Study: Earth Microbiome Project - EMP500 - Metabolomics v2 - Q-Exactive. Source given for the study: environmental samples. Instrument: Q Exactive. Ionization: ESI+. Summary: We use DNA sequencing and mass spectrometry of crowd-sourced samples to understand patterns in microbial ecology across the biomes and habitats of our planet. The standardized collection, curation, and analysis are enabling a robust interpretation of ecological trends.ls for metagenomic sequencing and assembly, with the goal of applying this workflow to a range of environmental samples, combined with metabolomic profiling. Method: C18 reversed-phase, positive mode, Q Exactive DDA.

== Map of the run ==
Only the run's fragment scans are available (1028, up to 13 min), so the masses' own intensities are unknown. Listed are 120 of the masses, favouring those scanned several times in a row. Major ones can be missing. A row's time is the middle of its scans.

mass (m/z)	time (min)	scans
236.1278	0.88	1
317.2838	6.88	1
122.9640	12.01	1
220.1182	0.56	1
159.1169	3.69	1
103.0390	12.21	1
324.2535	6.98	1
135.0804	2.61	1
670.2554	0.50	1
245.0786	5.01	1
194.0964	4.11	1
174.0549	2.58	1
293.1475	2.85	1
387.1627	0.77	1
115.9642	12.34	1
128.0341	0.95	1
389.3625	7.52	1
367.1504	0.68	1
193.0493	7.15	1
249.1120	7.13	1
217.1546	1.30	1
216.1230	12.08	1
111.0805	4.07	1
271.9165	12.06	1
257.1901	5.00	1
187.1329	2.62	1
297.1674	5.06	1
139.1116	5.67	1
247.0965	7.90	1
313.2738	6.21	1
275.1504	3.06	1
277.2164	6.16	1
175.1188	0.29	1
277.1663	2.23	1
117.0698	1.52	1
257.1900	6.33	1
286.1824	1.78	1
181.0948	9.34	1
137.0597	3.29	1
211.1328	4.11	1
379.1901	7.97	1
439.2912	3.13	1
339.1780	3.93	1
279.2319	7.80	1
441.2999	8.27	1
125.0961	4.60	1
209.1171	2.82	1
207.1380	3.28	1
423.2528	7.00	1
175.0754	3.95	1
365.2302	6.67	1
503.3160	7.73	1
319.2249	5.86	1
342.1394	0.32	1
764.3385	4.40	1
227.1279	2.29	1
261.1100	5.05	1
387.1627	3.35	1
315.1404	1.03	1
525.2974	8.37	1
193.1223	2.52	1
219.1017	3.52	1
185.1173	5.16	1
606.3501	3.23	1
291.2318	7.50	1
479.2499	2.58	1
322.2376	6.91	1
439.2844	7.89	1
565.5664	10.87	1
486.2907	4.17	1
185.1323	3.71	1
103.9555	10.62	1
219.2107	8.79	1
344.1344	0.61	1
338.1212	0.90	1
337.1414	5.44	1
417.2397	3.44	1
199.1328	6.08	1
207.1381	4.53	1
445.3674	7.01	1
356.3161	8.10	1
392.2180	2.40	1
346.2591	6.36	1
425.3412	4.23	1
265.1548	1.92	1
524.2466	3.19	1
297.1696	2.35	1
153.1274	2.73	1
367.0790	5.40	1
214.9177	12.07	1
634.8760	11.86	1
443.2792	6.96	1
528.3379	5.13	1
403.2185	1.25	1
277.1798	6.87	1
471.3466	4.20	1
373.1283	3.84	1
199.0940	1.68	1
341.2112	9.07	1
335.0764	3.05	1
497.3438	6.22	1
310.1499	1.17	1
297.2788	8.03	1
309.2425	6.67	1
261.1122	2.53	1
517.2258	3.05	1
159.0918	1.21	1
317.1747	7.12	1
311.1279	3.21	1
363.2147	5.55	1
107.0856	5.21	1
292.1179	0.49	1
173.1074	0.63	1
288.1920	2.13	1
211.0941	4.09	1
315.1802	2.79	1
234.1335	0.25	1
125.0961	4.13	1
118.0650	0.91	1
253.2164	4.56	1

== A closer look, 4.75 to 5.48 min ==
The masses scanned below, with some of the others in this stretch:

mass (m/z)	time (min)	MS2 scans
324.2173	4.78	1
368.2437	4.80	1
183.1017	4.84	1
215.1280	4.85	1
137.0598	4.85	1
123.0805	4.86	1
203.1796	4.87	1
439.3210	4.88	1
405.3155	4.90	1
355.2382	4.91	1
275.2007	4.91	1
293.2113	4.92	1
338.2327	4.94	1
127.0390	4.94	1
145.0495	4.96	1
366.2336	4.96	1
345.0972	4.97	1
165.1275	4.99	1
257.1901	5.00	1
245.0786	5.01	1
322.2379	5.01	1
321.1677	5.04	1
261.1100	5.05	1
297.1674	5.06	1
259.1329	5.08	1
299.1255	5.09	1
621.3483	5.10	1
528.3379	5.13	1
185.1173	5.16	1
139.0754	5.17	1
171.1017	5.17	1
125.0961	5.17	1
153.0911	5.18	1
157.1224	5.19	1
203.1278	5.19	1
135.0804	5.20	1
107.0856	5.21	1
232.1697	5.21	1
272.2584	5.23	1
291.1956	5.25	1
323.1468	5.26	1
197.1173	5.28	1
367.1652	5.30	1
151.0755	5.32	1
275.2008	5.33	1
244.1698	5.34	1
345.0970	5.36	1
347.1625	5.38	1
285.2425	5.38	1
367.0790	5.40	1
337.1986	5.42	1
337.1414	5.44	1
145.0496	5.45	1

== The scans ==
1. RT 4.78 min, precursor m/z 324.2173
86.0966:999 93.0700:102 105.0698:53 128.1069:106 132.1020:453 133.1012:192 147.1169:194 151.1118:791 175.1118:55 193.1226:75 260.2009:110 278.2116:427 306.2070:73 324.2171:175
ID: Putatively JA-L-Ile (C18H29NO4, [M+H]+): CCC=CCC1C(=O)CCC1CC(=O)NC(C(=O)O)C(C)CC Stereochemistry is not determined. Class: Organic acids and derivatives > Carboxylic acids and derivatives.
Annotated peaks:
m/z 86.0966 C5H12N+
m/z 93.0700 C7H9+
m/z 105.0698 C8H9+
m/z 128.1069 C7H14NO+
m/z 132.1020 C6H14NO2+
m/z 133.1012 C10H13+
m/z 147.1169 C11H15+
m/z 151.1118 C10H15O+
m/z 175.1118 C12H15O+
m/z 193.1226 C12H17O2+
m/z 260.2009 C17H26NO+
m/z 278.2116 C17H28NO2+
m/z 306.2070 C18H28NO3+
m/z 324.2171 C18H30NO4+ (precursor)

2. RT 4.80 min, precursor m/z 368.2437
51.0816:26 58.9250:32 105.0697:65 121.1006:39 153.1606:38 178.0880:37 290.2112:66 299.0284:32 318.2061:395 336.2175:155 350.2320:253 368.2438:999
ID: Ion C20H34NO5+, likely [M+H]+ of C20H33NO5; structure open. (p = 0.73).
Annotated peaks:
m/z 105.0697 C8H9+
m/z 121.1006 C9H13+
m/z 290.2112 C18H28NO2+
m/z 318.2061 C19H28NO3+
m/z 336.2175 C19H30NO4+
m/z 350.2320 C20H32NO4+
m/z 368.2438 C20H34NO5+ (precursor)
Possible structures for C20H33NO5 [M+H]+ (probability):
CCC(OC)C(C)=CCC(C=C1CN2CCCC2C(C)(O)C1O)C(=O)O (in silico), p=0.07
COC1CCC2CC3C4CC5OCOC5CC4CC(O)N3CC2C1OC, p=0.04
COC(=O)CC(=O)CCCCCCCCCC1CCC2C(C)OC(=O)N12, p=0.03
COC1CC2CCN(C)C3C(=O)C4CCC(OC)C(OC)C4C(C1O)C23, p=0.03
something else, p=0.83

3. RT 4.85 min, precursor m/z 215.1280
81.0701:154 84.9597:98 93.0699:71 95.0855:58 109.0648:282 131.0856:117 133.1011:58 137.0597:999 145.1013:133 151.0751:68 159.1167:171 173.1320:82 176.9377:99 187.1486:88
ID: Ion formula probably C11H19O4+. (p = 0.55).
Annotated peaks:
m/z 81.0701 C6H9+
m/z 93.0699 C7H9+
m/z 95.0855 C7H11+
m/z 109.0648 C7H9O+
m/z 131.0856 C10H11+
m/z 133.1011 C10H13+
m/z 137.0597 C8H9O2+
m/z 151.0751 C9H11O2+
Possible structures for C11H18O4 [M+H]+ (probability):
Communiol B, CCC(O)C1CC(CC=CC(=O)O)CO1, p=0.13
3-(2-oxopropyl)-5-(propoxymethyl)oxolan-2-one, CCCOCC1CC(CC(C)=O)C(=O)O1, p=0.04
something else, p=0.83

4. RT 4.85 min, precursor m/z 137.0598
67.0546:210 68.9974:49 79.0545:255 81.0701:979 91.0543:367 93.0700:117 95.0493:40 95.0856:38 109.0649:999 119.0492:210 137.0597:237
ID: Composition C8H9O2+; not identified further. (p = 1.00).
Annotated peaks:
m/z 67.0546 C5H7+
m/z 68.9974 C3HO2+
m/z 79.0545 C6H7+
m/z 81.0701 C6H9+
m/z 91.0543 C7H7+
m/z 93.0700 C7H9+
m/z 95.0493 C6H7O+
m/z 109.0649 C7H9O+
m/z 119.0492 C8H7O+
m/z 137.0597 C8H9O2+ (precursor)

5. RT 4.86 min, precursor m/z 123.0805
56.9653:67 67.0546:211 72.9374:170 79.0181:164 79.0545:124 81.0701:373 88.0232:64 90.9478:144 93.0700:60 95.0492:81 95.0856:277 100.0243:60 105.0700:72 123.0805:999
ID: Ion C8H11O+, likely [M+H]+ of C8H10O; structure open. (p = 0.83).
Annotated peaks:
m/z 67.0546 C5H7+
m/z 79.0181 C5H3O+
m/z 79.0545 C6H7+
m/z 81.0701 C6H9+
m/z 93.0700 C7H9+
m/z 95.0492 C6H7O+
m/z 95.0856 C7H11+
m/z 105.0700 C8H9+
m/z 123.0805 C8H11O+ (precursor)

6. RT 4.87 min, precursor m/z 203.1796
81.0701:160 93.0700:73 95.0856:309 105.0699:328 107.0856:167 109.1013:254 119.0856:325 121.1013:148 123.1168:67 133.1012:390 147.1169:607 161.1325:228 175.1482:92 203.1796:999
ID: Composition C15H23+; not identified further. (p = 1.00).
Annotated peaks:
m/z 81.0701 C6H9+
m/z 93.0700 C7H9+
m/z 95.0856 C7H11+
m/z 105.0699 C8H9+
m/z 107.0856 C8H11+
m/z 109.1013 C8H13+
m/z 119.0856 C9H11+
m/z 121.1013 C9H13+
m/z 123.1168 C9H15+
m/z 133.1012 C10H13+
m/z 147.1169 C11H15+
m/z 161.1325 C12H17+
m/z 175.1482 C13H19+
m/z 203.1796 C15H23+ (precursor)

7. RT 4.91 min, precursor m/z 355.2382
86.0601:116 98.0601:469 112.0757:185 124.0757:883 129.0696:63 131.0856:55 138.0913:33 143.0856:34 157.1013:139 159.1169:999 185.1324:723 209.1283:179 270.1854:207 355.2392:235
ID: Ion formula probably C22H31N2O2+. (p = 0.77).
Annotated peaks:
m/z 86.0601 C4H8NO+
m/z 98.0601 C5H8NO+
m/z 112.0757 C6H10NO+
m/z 124.0757 C7H10NO+
m/z 129.0696 C10H9+
m/z 131.0856 C10H11+
m/z 157.1013 C12H13+
m/z 159.1169 C12H15+
m/z 185.1324 C14H17+
m/z 209.1283 C11H17N2O2+
m/z 270.1854 C18H24NO+
m/z 355.2392 C22H31N2O2+ (precursor)

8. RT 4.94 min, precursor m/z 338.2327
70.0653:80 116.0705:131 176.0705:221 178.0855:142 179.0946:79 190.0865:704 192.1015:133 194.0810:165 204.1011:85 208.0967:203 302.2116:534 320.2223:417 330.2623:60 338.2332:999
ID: Composition C19H32NO4+; not identified further. (p = 0.93).
Annotated peaks:
m/z 70.0653 C4H8N+
m/z 116.0705 C5H10NO2+
m/z 176.0705 C10H10NO2+
m/z 178.0855 C10H12NO2+
m/z 179.0946 C10H13NO2+•
m/z 192.1015 C11H14NO2+
m/z 194.0810 C10H12NO3+
m/z 208.0967 C11H14NO3+
m/z 302.2116 C19H28NO2+
m/z 320.2223 C19H30NO3+
m/z 338.2332 C19H32NO4+ (precursor)

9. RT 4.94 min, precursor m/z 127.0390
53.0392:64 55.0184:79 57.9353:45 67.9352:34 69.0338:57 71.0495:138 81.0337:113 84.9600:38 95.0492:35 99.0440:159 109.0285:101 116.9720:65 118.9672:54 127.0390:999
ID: Composition C6H7O3+; not identified further. (p = 1.00).
Annotated peaks:
m/z 53.0392 C4H5+
m/z 55.0184 C3H3O+
m/z 69.0338 C4H5O+
m/z 71.0495 C4H7O+
m/z 81.0337 C5H5O+
m/z 99.0440 C5H7O2+
m/z 109.0285 C6H5O2+
m/z 127.0390 C6H7O3+ (precursor)

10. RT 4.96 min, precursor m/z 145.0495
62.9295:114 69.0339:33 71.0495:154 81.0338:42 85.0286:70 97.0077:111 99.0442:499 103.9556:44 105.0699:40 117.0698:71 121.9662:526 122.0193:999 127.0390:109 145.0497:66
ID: Composition C6H9O4+; not identified further. Much of the strong signal is not assigned to this ion.

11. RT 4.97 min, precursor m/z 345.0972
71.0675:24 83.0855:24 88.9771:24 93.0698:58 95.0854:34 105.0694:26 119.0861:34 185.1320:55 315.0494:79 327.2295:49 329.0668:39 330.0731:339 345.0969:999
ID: [M+H]+ of C18H16O7; probably Pachypodol, COc1cc(O)c2c(=O)c(OC)c(-c3ccc(O)c(OC)c3)oc2c1 or a near isomer. (p = 0.80).
Annotated peaks:
m/z 83.0855 C6H11+
m/z 93.0698 C7H9+
m/z 95.0854 C7H11+
m/z 105.0694 C8H9+
m/z 119.0861 C9H11+
m/z 315.0494 C16H11O7+
m/z 330.0731 C17H14O7+•
m/z 345.0969 C18H17O7+ (precursor)
Possible structures for C18H16O7 [M+H]+ (probability):
Pachypodol, COc1cc(O)c2c(=O)c(OC)c(-c3ccc(O)c(OC)c3)oc2c1, p=0.47
Ayanin, COc1cc(O)c2c(=O)c(OC)c(-c3ccc(OC)c(O)c3)oc2c1, p=0.11
something else, p=0.42

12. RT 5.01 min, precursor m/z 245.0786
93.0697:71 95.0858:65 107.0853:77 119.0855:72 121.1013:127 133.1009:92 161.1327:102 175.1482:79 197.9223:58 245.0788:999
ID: Ion formula probably C12H14NaO4+. (p = 0.65).
Annotated peaks:
m/z 93.0697 C7H9+
m/z 95.0858 C7H11+
m/z 107.0853 C8H11+
m/z 119.0855 C9H11+
m/z 121.1013 C9H13+
m/z 133.1009 C10H13+
m/z 245.0788 C12H14NaO4+ (precursor)

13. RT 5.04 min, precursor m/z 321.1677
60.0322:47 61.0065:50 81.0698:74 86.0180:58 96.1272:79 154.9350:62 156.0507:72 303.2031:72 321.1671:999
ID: Ion formula probably C16H26NaO5+. This scan alone may not settle the call.

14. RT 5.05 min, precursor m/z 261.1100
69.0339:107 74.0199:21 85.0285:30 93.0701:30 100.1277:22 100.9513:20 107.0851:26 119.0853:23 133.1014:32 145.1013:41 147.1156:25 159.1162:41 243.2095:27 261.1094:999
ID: Ion C13H18NaO4+, likely [M+Na]+ of C13H18O4; structure open. This scan alone may not settle the call. (p = 0.71).
Annotated peaks:
m/z 69.0339 C4H5O+
m/z 85.0285 C4H5O2+
m/z 93.0701 C7H9+
m/z 107.0851 C8H11+
m/z 119.0853 C9H11+
m/z 133.1014 C10H13+
m/z 145.1013 C11H13+
m/z 159.1162 C12H15+
m/z 261.1094 C13H18NaO4+ (precursor)

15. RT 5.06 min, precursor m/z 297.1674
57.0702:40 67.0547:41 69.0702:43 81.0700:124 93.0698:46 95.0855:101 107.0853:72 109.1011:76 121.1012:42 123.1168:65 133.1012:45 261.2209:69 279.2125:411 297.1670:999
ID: Low-mass fragments fit 133.1012 C10H13+, 123.1168 C9H15+, 121.1012 C9H13+, 109.1011 C8H13+, 107.0853 C8H11+, 95.0855 C7H11+, 93.0698 C7H9+, 81.0700 C6H9+, 69.0702 C5H9+, 67.0547 C5H7+, 57.0702 C4H9+.

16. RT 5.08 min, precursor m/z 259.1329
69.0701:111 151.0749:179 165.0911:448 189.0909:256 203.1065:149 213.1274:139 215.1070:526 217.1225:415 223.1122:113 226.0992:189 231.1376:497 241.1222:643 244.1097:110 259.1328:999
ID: Composition C16H19O3+; not identified further. (p = 1.00).
Annotated peaks:
m/z 69.0701 C5H9+
m/z 151.0749 C9H11O2+
m/z 165.0911 C10H13O2+
m/z 189.0909 C12H13O2+
m/z 203.1065 C13H15O2+
m/z 213.1274 C15H17O+
m/z 215.1070 C14H15O2+
m/z 217.1225 C14H17O2+
m/z 223.1122 C16H15O+
m/z 226.0992 C15H14O2+•
m/z 231.1376 C15H19O2+
m/z 241.1222 C16H17O2+
m/z 244.1097 C15H16O3+•
m/z 259.1328 C16H19O3+ (precursor)

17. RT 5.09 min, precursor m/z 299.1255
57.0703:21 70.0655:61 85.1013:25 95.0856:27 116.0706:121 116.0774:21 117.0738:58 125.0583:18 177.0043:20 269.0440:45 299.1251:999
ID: Low-mass fragments fit 116.0706 C5H10NO2+, 95.0856 C7H11+, 85.1013 C6H13+, 70.0655 C4H8N+, 57.0703 C4H9+.

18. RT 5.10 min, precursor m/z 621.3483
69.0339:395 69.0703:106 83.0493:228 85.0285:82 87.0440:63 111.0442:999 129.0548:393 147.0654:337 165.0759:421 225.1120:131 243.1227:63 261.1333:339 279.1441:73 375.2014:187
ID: Ion formula probably C30H53O13+. (p = 0.86).
Annotated peaks:
m/z 69.0339 C4H5O+
m/z 69.0703 C5H9+
m/z 83.0493 C5H7O+
m/z 85.0285 C4H5O2+
m/z 87.0440 C4H7O2+
m/z 111.0442 C6H7O2+
m/z 129.0548 C6H9O3+
m/z 147.0654 C6H11O4+
m/z 165.0759 C6H13O5+
m/z 225.1120 C12H17O4+
m/z 243.1227 C12H19O5+
m/z 261.1333 C12H21O6+
m/z 279.1441 C12H23O7+
m/z 375.2014 C18H31O8+

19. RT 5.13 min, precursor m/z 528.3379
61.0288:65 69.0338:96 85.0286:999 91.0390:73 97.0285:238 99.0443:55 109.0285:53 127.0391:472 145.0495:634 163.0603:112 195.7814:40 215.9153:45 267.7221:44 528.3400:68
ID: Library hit: C1(O)C(OCCCCCCCCCCCC)OC(CO)C(OC2OC(CO)C(O)C(O)C2O)C1O; C24H46O11; [M+NH4]+. The spectrum does not place double bonds or branches. Compound class: Fatty Acyls.
Annotated peaks:
m/z 61.0288 C2H5O2+
m/z 69.0338 C4H5O+
m/z 85.0286 C4H5O2+
m/z 91.0390 C3H7O3+
m/z 97.0285 C5H5O2+
m/z 99.0443 C5H7O2+
m/z 109.0285 C6H5O2+
m/z 127.0391 C6H7O3+
m/z 145.0495 C6H9O4+
m/z 163.0603 C6H11O5+
m/z 528.3400 C24H50NO11+ (precursor)

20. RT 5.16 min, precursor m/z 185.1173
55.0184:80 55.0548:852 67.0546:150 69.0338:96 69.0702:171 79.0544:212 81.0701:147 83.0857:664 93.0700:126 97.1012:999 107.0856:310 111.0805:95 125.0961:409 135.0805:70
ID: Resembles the [M+H-H2O]+ spectrum of Azelaic acid (O=C(O)CCCCCCCC(=O)O, m/z 171.1016); the precursor differs by +CH2. Ion formula C10H17O3+. Likely change: one more CH2 (methylated form or homolog).
Annotated peaks:
m/z 55.0184 C3H3O+
m/z 55.0548 C4H7+
m/z 67.0546 C5H7+
m/z 69.0338 C4H5O+
m/z 69.0702 C5H9+
m/z 79.0544 C6H7+
m/z 81.0701 C6H9+
m/z 83.0857 C6H11+
m/z 93.0700 C7H9+
m/z 97.1012 C7H13+
m/z 107.0856 C8H11+
m/z 111.0805 C7H11O+
m/z 125.0961 C8H13O+
m/z 135.0805 C9H11O+

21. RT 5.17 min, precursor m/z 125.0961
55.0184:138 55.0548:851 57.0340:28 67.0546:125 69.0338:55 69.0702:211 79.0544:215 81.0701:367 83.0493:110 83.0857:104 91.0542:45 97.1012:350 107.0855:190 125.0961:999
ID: Composition C8H13O+; not identified further. Possibly formed in the source. (p = 1.00).
Annotated peaks:
m/z 55.0184 C3H3O+
m/z 55.0548 C4H7+
m/z 67.0546 C5H7+
m/z 69.0338 C4H5O+
m/z 69.0702 C5H9+
m/z 79.0544 C6H7+
m/z 81.0701 C6H9+
m/z 83.0493 C5H7O+
m/z 83.0857 C6H11+
m/z 91.0542 C7H7+
m/z 97.1012 C7H13+
m/z 107.0855 C8H11+
m/z 125.0961 C8H13O+ (precursor)

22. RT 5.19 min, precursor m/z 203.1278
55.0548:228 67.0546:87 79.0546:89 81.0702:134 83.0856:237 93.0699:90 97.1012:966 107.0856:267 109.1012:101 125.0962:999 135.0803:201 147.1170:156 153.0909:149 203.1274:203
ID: Tentatively COC(=O)CCCCCCCC(=O)O or a related isomer (C10H18O4, [M+H]+). (p = 0.51).
Annotated peaks:
m/z 55.0548 C4H7+
m/z 67.0546 C5H7+
m/z 79.0546 C6H7+
m/z 81.0702 C6H9+
m/z 83.0856 C6H11+
m/z 93.0699 C7H9+
m/z 97.1012 C7H13+
m/z 107.0856 C8H11+
m/z 109.1012 C8H13+
m/z 125.0962 C8H13O+
m/z 135.0803 C9H11O+
m/z 153.0909 C9H13O2+
m/z 203.1274 C10H19O4+ (precursor)
Possible structures for C10H18O4 [M+H]+ (probability):
COC(=O)CCCCCCCC(=O)O, p=0.38
Sebacic acid, O=C(O)CCCCCCCCC(=O)O, p=0.09
something else, p=0.53

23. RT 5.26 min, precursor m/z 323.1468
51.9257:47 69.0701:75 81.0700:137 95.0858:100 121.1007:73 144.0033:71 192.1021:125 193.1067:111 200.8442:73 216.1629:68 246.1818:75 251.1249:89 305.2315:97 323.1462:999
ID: Ion formula probably C15H24NaO6+. (p = 0.55).
Annotated peaks:
m/z 69.0701 C5H9+
m/z 81.0700 C6H9+
m/z 95.0858 C7H11+
m/z 121.1007 C9H13+
m/z 193.1067 C8H17O5+
m/z 251.1249 C12H20NaO4+
m/z 323.1462 C15H24NaO6+ (precursor)

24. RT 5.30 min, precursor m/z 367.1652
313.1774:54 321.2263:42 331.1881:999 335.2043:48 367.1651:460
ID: Ion formula probably C18H29ClNaO4+. (p = 0.79).
Annotated peaks:
m/z 331.1881 C18H28NaO4+
m/z 367.1651 C18H29ClNaO4+ (precursor)

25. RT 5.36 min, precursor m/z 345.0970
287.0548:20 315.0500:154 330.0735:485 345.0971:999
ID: Tentatively Pachypodol, COc1cc(O)c2c(=O)c(OC)c(-c3ccc(O)c(OC)c3)oc2c1 (C18H16O7, [M+H]+). (p = 0.51). Likely class: Flavonoids.
Annotated peaks:
m/z 287.0548 C15H11O6+
m/z 315.0500 C16H11O7+
m/z 330.0735 C17H14O7+•
m/z 345.0971 C18H17O7+ (precursor)
Possible structures for C18H16O7 [M+H]+ (probability):
Pachypodol, COc1cc(O)c2c(=O)c(OC)c(-c3ccc(O)c(OC)c3)oc2c1, p=0.51
Ayanin, COc1cc(O)c2c(=O)c(OC)c(-c3ccc(OC)c(O)c3)oc2c1, p=0.11
something else, p=0.38

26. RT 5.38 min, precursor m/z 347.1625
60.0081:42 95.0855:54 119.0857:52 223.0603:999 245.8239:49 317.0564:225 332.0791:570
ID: Low-mass fragments fit 119.0857 C9H11+, 95.0855 C7H11+.

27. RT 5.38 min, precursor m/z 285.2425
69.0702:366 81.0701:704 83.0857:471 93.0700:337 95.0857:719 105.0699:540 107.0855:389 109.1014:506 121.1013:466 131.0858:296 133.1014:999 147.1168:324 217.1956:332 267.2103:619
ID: Composition C17H33O3+; not identified further. This scan alone may not settle the call. (p = 0.98).
Annotated peaks:
m/z 69.0702 C5H9+
m/z 81.0701 C6H9+
m/z 83.0857 C6H11+
m/z 93.0700 C7H9+
m/z 95.0857 C7H11+
m/z 105.0699 C8H9+
m/z 107.0855 C8H11+
m/z 109.1014 C8H13+
m/z 121.1013 C9H13+
m/z 131.0858 C10H11+
m/z 133.1014 C10H13+
m/z 147.1168 C11H15+
m/z 217.1956 C16H25+

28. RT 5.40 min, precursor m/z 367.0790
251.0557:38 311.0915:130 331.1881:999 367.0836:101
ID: Comes out with scan 25, and the two masses fit one molecule, C18H16O7, as [M+H]+ there and [M+Na]+ here. The ion is then C18H16NaO7+.

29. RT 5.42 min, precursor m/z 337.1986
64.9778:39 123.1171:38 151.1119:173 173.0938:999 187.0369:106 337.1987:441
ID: Ion formula probably C17H30NaO5+. (p = 0.54).
Annotated peaks:
m/z 151.1119 C10H15O+
m/z 173.0938 C10H14NaO+
m/z 337.1987 C17H30NaO5+ (precursor)
Possible structures for C17H30O5 [M+Na]+ (probability):
CC(=O)OCC1OC2(CCC1C)CCC(C)C(C(C)CO)O2, p=0.14
CC(=O)OC1C(C(C)CO)CC(O)C2(C)CCC(O)C(C)C12, p=0.08
CC(=O)OCC(C)C1OC2(CCC(C)C(CO)O2)CCC1C, p=0.06
something else, p=0.72

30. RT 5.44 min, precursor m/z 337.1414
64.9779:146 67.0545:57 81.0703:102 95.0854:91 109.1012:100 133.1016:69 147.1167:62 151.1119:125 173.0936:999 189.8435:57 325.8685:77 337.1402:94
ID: Ion formula probably C19H22NaO4+. (p = 0.71).
Annotated peaks:
m/z 67.0545 C5H7+
m/z 81.0703 C6H9+
m/z 95.0854 C7H11+
m/z 109.1012 C8H13+
m/z 133.1016 C10H13+
m/z 147.1167 C11H15+
m/z 151.1119 C10H15O+
m/z 173.0936 C10H14NaO+
m/z 337.1402 C19H22NaO4+ (precursor)

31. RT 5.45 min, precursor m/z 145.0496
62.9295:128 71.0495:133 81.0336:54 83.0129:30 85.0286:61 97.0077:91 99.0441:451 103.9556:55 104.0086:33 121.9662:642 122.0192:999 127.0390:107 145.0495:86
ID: Composition C6H9O4+; not identified further. Much of the strong signal is not assigned to this ion.

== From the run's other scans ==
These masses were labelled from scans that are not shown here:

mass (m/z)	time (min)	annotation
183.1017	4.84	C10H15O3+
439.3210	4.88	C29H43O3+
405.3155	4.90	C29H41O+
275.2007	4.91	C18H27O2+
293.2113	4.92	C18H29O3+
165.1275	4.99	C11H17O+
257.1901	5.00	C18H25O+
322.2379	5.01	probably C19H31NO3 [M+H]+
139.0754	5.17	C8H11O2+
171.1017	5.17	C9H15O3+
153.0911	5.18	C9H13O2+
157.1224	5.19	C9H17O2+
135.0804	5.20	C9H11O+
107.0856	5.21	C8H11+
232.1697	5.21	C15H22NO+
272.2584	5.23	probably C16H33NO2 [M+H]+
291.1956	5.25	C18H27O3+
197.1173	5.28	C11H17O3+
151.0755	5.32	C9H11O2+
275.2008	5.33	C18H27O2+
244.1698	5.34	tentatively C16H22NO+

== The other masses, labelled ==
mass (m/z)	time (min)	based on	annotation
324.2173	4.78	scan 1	putatively JA-L-Ile or an isomer, C18H29NO4 [M+H]+
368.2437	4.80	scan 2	probably C20H33NO5 [M+H]+
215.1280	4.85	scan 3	tentatively C11H19O4+
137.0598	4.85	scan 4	C8H9O2+
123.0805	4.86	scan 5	probably C8H10O [M+H]+
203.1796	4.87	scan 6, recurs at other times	C15H23+ (perhaps background, or a peak's tail)
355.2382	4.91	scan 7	tentatively C22H31N2O2+
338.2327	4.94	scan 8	C19H32NO4+
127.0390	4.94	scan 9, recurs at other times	C6H7O3+ (perhaps background, or a peak's tail)
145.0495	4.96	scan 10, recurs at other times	probably C6H9O4+ (the spectrum may be mixed) (perhaps background, or a peak's tail)
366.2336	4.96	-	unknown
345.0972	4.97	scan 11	likely Pachypodol or an isomer, C18H16O7 [M+H]+
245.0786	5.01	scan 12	tentatively C12H14NaO4+
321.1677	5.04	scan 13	tentatively C16H26NaO5+
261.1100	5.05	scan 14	probably C13H18O4 [M+Na]+
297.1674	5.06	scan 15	unknown
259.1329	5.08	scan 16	C16H19O3+
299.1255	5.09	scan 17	unknown
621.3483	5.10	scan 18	tentatively C30H53O13+
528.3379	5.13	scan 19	putatively CCCCCCCCCCCCOC1OC(CO)C(OC2OC(CO)C(O)C(O)C2O)C(O)C1O or an isomer, C24H46O11 [M+NH4]+, usually a lab contaminant
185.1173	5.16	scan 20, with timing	probably [M+H-H2O]+ of the molecule that gives 203.1278 (tentatively COC(=O)CCCCCCCC(=O)O or an isomer)
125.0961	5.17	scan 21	C8H13O+
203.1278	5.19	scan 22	tentatively COC(=O)CCCCCCCC(=O)O or an isomer, C10H18O4 [M+H]+
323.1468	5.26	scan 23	tentatively C15H24NaO6+
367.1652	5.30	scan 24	tentatively C18H29ClNaO4+
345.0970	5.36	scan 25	tentatively Pachypodol, C18H16O7 [M+H]+
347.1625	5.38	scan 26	unknown
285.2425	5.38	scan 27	probably C17H33O3+
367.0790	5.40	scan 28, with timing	probably [M+Na]+ of the molecule that gives 345.0970 (tentatively Pachypodol)
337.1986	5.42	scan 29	tentatively C17H30NaO5+
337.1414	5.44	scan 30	tentatively C19H22NaO4+
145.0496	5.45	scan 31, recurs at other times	probably C6H9O4+ (the spectrum may be mixed) (perhaps background, or a peak's tail)

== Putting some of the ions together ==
- At 5.19 min, 2 masses probably come from one molecule, tentatively COC(=O)CCCCCCCC(=O)O or an isomer (C10H18O4): 203.1278 [M+H]+ and 185.1173 [M+H-H2O]+.
- At 5.36 min, 2 masses probably come from one molecule, tentatively Pachypodol (C18H16O7): 345.0970 [M+H]+ and 367.0790 [M+Na]+.